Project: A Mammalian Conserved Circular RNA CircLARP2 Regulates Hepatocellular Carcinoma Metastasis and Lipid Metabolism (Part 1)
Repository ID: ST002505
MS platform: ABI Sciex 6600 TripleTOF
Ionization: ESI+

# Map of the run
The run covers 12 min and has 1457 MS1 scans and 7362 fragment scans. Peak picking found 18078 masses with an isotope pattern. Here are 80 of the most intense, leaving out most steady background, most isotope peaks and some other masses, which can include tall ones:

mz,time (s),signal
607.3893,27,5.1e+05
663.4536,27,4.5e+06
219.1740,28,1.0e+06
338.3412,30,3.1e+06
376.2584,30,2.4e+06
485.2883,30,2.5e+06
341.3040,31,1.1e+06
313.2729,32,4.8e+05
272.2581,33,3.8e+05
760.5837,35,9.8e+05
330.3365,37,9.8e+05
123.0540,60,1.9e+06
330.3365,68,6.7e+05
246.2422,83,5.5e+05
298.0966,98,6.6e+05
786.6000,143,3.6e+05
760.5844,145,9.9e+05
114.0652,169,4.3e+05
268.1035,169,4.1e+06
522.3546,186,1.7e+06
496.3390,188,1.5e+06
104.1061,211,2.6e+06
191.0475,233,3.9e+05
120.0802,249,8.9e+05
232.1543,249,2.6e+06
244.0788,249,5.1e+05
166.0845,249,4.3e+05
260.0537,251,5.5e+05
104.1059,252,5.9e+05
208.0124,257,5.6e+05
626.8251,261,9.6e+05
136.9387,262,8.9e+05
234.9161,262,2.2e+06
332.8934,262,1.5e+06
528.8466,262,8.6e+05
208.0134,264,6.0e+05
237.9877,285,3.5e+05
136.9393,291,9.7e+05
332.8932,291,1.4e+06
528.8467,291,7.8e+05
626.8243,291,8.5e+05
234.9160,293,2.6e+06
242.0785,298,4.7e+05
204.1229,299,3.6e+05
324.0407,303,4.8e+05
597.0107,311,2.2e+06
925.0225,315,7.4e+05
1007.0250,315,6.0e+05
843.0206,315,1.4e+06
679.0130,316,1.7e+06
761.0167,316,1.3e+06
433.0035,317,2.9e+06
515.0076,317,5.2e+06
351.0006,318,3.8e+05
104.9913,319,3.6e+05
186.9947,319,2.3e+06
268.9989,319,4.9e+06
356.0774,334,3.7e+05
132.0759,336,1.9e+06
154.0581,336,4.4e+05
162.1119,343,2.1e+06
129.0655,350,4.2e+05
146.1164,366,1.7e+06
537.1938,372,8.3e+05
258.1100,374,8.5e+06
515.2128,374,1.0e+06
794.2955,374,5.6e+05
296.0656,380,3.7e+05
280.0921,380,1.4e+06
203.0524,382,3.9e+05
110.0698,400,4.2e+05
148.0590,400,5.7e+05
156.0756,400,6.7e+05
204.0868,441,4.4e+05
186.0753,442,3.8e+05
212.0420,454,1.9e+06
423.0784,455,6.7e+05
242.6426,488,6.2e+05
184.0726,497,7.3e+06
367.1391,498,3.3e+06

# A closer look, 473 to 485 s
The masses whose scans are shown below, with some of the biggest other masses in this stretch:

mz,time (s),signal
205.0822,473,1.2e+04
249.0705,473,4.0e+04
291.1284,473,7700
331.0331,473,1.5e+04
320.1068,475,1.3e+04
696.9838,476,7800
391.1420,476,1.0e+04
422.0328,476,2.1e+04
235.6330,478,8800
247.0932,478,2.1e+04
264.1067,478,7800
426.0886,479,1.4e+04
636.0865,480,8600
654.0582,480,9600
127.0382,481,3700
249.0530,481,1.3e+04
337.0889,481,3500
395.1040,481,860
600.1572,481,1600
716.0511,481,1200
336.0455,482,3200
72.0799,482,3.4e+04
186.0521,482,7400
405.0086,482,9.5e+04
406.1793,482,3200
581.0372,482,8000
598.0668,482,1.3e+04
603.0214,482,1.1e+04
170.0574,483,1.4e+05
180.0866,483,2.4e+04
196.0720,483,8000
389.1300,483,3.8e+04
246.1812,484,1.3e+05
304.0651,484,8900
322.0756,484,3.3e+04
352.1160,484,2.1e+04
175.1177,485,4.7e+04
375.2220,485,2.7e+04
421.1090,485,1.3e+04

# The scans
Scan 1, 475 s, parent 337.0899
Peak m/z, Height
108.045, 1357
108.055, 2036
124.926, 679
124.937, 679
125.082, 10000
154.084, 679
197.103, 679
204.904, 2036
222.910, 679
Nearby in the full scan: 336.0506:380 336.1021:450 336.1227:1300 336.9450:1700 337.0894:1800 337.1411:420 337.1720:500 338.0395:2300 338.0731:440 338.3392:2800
Candidate ion formulas, none certain: C10H18N4O7P+ 0.09. The spectrum may be mixed.

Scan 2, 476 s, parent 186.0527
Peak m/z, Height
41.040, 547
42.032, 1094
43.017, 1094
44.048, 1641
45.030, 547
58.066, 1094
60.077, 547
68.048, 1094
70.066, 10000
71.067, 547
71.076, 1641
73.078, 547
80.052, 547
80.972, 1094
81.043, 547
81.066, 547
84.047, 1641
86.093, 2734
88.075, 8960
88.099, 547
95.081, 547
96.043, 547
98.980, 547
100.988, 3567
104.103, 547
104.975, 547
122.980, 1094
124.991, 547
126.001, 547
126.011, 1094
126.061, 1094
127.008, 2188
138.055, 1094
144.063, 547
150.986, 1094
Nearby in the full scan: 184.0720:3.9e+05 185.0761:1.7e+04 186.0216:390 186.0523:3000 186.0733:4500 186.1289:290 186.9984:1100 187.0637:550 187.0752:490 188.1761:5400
Tentatively 2-(2-hydroxyethylamino)ethyl dihydrogen phosphate, O=P(O)(O)OCCNCCO (C4H12NO5P, [M+H]+). The spectrum may be mixed.
Ranked candidates for C4H12NO5P [M+H]+: 2-(2-hydroxyethylamino)ethyl dihydrogen phosphate, O=P(O)(O)OCCNCCO (0.51); other (0.49)
Peaks: 41.040 C3H5+; 43.017 C2H3O+; 58.066 C3H8N+; 68.048 C4H6N+; 70.066 C4H8N+; 80.972 H2O3P+; 88.075 C4H10NO+ (H3PO4 lost); 104.975 C2H2O3P+

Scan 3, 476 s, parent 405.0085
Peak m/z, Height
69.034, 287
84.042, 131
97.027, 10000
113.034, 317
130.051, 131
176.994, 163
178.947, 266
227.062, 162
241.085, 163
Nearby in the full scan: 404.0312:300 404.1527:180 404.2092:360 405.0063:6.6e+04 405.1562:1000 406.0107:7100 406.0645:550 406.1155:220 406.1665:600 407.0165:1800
Neutral formula C9H14N2O12P2 ([M+H]+); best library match Uridine 5'-diphosphate, SMILES O=c1ccn(C2OC(COP(=O)(O)OP(=O)(O)O)C(O)C2O)c(=O)[nH]1. Stereochemistry is not determined.
Peaks: 69.034 C4H5O+; 97.027 C5H5O2+; 113.034 C4H5N2O2+; 176.994 C5H6O5P+; 178.947 C2N2O6P+

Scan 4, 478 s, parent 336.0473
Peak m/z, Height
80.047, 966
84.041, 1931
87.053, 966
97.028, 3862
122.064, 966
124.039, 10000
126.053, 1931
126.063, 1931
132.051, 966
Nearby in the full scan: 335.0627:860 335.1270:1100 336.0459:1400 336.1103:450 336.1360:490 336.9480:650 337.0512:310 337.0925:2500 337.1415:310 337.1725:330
Likely nicotinate mononucleotide, O=C([O-])c1ccc[n+](C2OC(COP(=O)(O)O)C(O)C2O)c1 (C11H14NO9P, [M+H]+). Class: Pyrimidine nucleotides. A better scan would help confirm this.
Ranked candidates for C11H14NO9P [M+H]+: nicotinate mononucleotide, O=C([O-])c1ccc[n+](C2OC(COP(=O)(O)O)C(O)C2O)c1 (0.88); other (0.12)
Peaks: 97.028 C5H5O2+; 124.039 C6H6NO2+; 126.053 C6H8NO2+

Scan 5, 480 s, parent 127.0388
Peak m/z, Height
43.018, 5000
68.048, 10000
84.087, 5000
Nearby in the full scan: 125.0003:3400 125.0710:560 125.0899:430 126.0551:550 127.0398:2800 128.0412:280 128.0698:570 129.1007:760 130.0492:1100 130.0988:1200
Tentative composition C6H7O3+. Much of the strong signal is not assigned to this ion.

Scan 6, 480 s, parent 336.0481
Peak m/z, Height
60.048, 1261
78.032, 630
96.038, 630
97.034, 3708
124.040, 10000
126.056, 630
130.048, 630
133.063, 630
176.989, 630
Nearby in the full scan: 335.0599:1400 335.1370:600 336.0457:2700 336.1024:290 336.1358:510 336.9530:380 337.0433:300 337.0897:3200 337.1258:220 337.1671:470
Likely nicotinate mononucleotide, O=C([O-])c1ccc[n+](C2OC(COP(=O)(O)O)C(O)C2O)c1 (C11H14NO9P, [M+H]+). A better scan would help confirm this.
Ranked candidates for C11H14NO9P [M+H]+: nicotinate mononucleotide, O=C([O-])c1ccc[n+](C2OC(COP(=O)(O)O)C(O)C2O)c1 (0.88); other (0.12)
Peaks: 124.040 C6H6NO2+; 133.063 C9H9O+

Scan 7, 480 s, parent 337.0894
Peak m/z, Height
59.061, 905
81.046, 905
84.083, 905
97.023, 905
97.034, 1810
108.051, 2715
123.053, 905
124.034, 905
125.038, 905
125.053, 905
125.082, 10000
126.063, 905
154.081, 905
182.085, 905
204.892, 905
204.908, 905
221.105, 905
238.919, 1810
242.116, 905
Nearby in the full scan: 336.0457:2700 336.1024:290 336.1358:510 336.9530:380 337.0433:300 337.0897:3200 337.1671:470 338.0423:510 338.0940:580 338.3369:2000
Fragments with one fitting formula: 81.046 C4H5N2+, 59.061 C2H7N2+.

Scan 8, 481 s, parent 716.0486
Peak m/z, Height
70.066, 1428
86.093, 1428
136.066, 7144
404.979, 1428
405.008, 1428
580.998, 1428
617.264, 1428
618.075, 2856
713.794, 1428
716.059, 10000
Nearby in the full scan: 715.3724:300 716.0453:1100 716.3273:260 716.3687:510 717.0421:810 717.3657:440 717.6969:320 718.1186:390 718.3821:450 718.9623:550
Tentatively 3'-O-(4-Benzoyl)benzoyl ATP, Nc1ncnc2c1ncn2C1OC(COP(=O)(O)OP(=O)(O)OP(=O)(O)O)C(OC(=O)c2ccc(C(=O)c3ccccc3)cc2)C1O (C24H24N5O15P3, [M+H]+). The spectrum may be mixed.
Peaks: 70.066 C4H8N+; 618.075 C24H22N5O11P2+ (H3PO4 lost); 716.059 C24H25N5O15P3+ (precursor)

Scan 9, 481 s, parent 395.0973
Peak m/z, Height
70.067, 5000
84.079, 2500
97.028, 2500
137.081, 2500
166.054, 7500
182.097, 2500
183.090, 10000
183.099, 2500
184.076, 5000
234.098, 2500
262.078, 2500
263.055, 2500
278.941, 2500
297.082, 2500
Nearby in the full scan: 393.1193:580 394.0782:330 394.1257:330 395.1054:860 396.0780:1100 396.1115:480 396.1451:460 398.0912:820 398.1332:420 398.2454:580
Neutral losses: C5H8O4 to 263.055. Fragments with one fitting formula: 84.079 C5H10N+.

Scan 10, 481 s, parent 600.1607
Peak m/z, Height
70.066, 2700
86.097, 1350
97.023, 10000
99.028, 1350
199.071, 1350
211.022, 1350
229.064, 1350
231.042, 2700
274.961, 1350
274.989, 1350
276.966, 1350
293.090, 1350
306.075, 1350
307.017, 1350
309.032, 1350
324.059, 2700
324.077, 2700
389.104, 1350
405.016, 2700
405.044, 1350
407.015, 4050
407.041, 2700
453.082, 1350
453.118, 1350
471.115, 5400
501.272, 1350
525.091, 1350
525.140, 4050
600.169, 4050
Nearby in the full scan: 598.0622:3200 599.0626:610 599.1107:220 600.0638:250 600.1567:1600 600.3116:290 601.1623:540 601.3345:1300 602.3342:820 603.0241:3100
Neutral losses: C5H7NO3 to 471.115. Fragments with one fitting formula: 86.097 C5H12N+, 70.066 C4H8N+. The spectrum may be mixed.

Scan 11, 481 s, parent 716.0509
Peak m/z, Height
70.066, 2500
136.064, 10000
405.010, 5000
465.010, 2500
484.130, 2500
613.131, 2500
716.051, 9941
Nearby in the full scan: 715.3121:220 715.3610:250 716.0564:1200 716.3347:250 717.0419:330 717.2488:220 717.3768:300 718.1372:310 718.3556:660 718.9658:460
Tentative composition C24H25N5O15P3+. The spectrum may be mixed.
Ranked candidates for C24H24N5O15P3 [M+H]+: 3'-O-(4-Benzoyl)benzoyl ATP, Nc1ncnc2c1ncn2C1OC(COP(=O)(O)OP(=O)(O)OP(=O)(O)O)C(OC(=O)c2ccc(C(=O)c3ccccc3)cc2)C1O (0.50); other (0.50)
Peaks: 70.066 C4H8N+; 716.051 C24H25N5O15P3+ (precursor)

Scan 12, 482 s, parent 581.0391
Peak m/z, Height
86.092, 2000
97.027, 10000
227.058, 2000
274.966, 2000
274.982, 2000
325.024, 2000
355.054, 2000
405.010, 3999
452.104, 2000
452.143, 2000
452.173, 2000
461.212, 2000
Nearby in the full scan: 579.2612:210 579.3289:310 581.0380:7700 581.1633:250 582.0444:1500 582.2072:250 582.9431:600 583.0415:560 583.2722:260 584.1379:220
[M+H]+ of C15H22N2O18P2; a weak lead is Uridine 5'-diphosphoglucuronic acid, O=C(O)C1OC(OP(=O)(O)OP(=O)(O)OCC2OC(n3ccc(=O)[nH]c3=O)C(O)C2O)C(O)C(O)C1O or something close to it. Class: Pyrimidine nucleotides.
Ranked candidates for C15H22N2O18P2 [M+H]+: Uridine 5'-diphosphoglucuronic acid, O=C(O)C1OC(OP(=O)(O)OP(=O)(O)OCC2OC(n3ccc(=O)[nH]c3=O)C(O)C2O)C(O)C(O)C1O (0.33); O=CC(O)C(O)C(O)C(OP(=O)(OCC1OC(n2ccc(=O)[nH]c2=O)C(O)C1O)OP(=O)(O)O)C(=O)O (0.04); other (0.63)
Peaks: 97.027 C5H5O2+; 405.010 C9H15N2O12P2+

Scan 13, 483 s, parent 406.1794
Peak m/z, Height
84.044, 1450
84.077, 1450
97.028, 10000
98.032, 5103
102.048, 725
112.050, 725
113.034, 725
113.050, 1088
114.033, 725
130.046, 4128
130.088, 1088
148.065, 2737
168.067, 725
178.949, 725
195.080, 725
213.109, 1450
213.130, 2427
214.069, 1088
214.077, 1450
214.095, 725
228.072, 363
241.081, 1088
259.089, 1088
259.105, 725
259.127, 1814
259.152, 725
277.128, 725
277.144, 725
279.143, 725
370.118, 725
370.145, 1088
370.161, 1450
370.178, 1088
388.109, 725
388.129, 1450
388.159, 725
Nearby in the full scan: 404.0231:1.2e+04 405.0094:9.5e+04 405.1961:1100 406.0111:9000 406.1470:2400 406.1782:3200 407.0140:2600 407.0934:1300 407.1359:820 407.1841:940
Fragments with one fitting formula: 130.088 C6H12NO2+, 84.044 C4H6NO+. The spectrum may be mixed.

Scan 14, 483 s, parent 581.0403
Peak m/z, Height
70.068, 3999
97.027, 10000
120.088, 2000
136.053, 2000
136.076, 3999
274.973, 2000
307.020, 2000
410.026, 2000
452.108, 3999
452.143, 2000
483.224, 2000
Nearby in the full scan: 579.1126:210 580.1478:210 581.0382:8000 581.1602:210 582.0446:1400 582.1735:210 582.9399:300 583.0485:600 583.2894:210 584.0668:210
[M+H]+ of C15H22N2O18P2; a weak lead is Uridine 5'-diphosphoglucuronic acid, O=C(O)C1OC(OP(=O)(O)OP(=O)(O)OCC2OC(n3ccc(=O)[nH]c3=O)C(O)C2O)C(O)C(O)C1O or something close to it.
Peaks: 97.027 C5H5O2+; 136.076 C8H10NO+; 410.026 C9H18NO13P2+

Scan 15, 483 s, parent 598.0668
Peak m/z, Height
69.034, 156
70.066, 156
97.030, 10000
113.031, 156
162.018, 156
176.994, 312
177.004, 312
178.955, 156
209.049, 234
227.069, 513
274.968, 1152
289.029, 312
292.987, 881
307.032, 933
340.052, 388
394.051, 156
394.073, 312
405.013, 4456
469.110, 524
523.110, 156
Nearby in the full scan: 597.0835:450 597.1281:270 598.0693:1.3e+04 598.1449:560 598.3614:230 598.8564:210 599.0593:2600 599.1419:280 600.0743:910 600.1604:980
Ion C15H26N3O18P2+, likely [M+NH4]+ of C15H22N2O18P2; structure open.
Peaks: 97.030 C5H5O2+

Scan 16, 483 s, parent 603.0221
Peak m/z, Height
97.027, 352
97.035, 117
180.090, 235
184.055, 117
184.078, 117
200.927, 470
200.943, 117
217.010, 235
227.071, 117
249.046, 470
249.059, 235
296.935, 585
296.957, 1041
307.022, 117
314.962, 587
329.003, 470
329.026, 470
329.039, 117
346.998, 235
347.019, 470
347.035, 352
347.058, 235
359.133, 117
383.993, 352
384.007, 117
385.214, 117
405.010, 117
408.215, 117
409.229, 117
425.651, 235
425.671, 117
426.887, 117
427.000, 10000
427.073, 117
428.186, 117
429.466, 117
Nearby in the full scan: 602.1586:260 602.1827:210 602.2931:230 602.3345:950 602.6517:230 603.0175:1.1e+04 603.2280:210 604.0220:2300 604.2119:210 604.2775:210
Elutes with scan 12, and the two masses fit one molecule, C15H22N2O18P2, as [M+H]+ there and [M+Na]+ here. [M+Na]+ of C15H22N2O18P2; a weak lead is Uridine 5'-diphosphoglucuronic acid, O=C(O)C1OC(OP(=O)(O)OP(=O)(O)OCC2OC(n3ccc(=O)[nH]c3=O)C(O)C2O)C(O)C(O)C1O or something close to it. Class: Pyrimidine nucleotides. A better scan would help confirm this.
Ranked candidates for C15H22N2O18P2 [M+Na]+: Uridine 5'-diphosphoglucuronic acid, O=C(O)C1OC(OP(=O)(O)OP(=O)(O)OCC2OC(n3ccc(=O)[nH]c3=O)C(O)C2O)C(O)C(O)C1O (0.42); O=CC(O)C(O)C(O)C(O)C(=O)OP(=O)(OCC1OC(n2ccc(=O)[nH]c2=O)C(O)C1O)OP(=O)(O)O (0.04); O=C(OP(=O)(OCC1OC(n2ccc(=O)[nH]c2=O)C(O)C1O)OP(=O)(O)O)C1OC(O)C(O)C(O)C1O (0.04); O=C(OC1C(COP(=O)(O)OP(=O)(O)O)OC(n2ccc(=O)[nH]c2=O)C1O)C(=O)C(O)C(O)C(O)CO (0.03); O=C(O)C1OC(n2c(=O)ccn(C3OC(COP(=O)(O)OP(=O)(O)O)C(O)C3O)c2=O)C(O)C(O)C1O (in silico) (0.03); other (0.44)

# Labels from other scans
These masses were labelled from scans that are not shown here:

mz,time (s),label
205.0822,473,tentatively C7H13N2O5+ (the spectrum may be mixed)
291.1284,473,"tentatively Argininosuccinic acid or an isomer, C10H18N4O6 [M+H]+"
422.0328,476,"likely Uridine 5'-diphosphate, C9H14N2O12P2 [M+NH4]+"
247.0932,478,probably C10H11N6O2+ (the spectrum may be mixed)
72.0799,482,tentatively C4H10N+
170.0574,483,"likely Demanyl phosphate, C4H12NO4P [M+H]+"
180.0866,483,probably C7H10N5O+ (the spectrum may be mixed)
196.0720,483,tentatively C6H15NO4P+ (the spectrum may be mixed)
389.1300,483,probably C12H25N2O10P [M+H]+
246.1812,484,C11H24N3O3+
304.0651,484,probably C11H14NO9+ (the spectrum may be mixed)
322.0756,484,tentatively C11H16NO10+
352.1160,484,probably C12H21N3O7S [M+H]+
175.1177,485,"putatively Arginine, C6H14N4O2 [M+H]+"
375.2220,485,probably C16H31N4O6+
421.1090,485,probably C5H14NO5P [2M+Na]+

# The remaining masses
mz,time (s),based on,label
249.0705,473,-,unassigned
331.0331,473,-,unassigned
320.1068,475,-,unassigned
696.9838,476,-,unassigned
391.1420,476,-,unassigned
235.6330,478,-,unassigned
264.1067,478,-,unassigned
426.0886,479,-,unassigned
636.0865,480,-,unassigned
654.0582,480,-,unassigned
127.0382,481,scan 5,tentatively C6H7O3+ (the spectrum may be mixed)
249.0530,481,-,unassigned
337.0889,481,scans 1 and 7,unassigned
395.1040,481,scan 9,unassigned
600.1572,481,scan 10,unassigned
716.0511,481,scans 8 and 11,"tentatively 3'-O-(4-Benzoyl)benzoyl ATP, C24H24N5O15P3 [M+H]+ (the spectrum may be mixed)"
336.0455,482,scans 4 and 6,"likely nicotinate mononucleotide, C11H14NO9P [M+H]+"
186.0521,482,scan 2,"tentatively 2-(2-hydroxyethylamino)ethyl dihydrogen phosphate, C4H12NO5P [M+H]+ (the spectrum may be mixed)"
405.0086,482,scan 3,"putatively Uridine 5'-diphosphate, C9H14N2O12P2 [M+H]+"
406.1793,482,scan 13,unassigned
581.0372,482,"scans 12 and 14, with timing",probably [M+H]+ of the molecule that gives 603.0214 (tentatively Uridine 5'-diphosphoglucuronic acid or an isomer)
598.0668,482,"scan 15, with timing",probably [M+NH4]+ of the molecule that gives 603.0214 (tentatively Uridine 5'-diphosphoglucuronic acid or an isomer)
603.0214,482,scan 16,"tentatively Uridine 5'-diphosphoglucuronic acid or an isomer, C15H22N2O18P2 [M+Na]+"

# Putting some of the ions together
- At 482 s, 3 masses probably come from one molecule, tentatively Uridine 5'-diphosphoglucuronic acid or an isomer (C15H22N2O18P2): 603.0214 [M+Na]+, 581.0372 [M+H]+ and 598.0668 [M+NH4]+.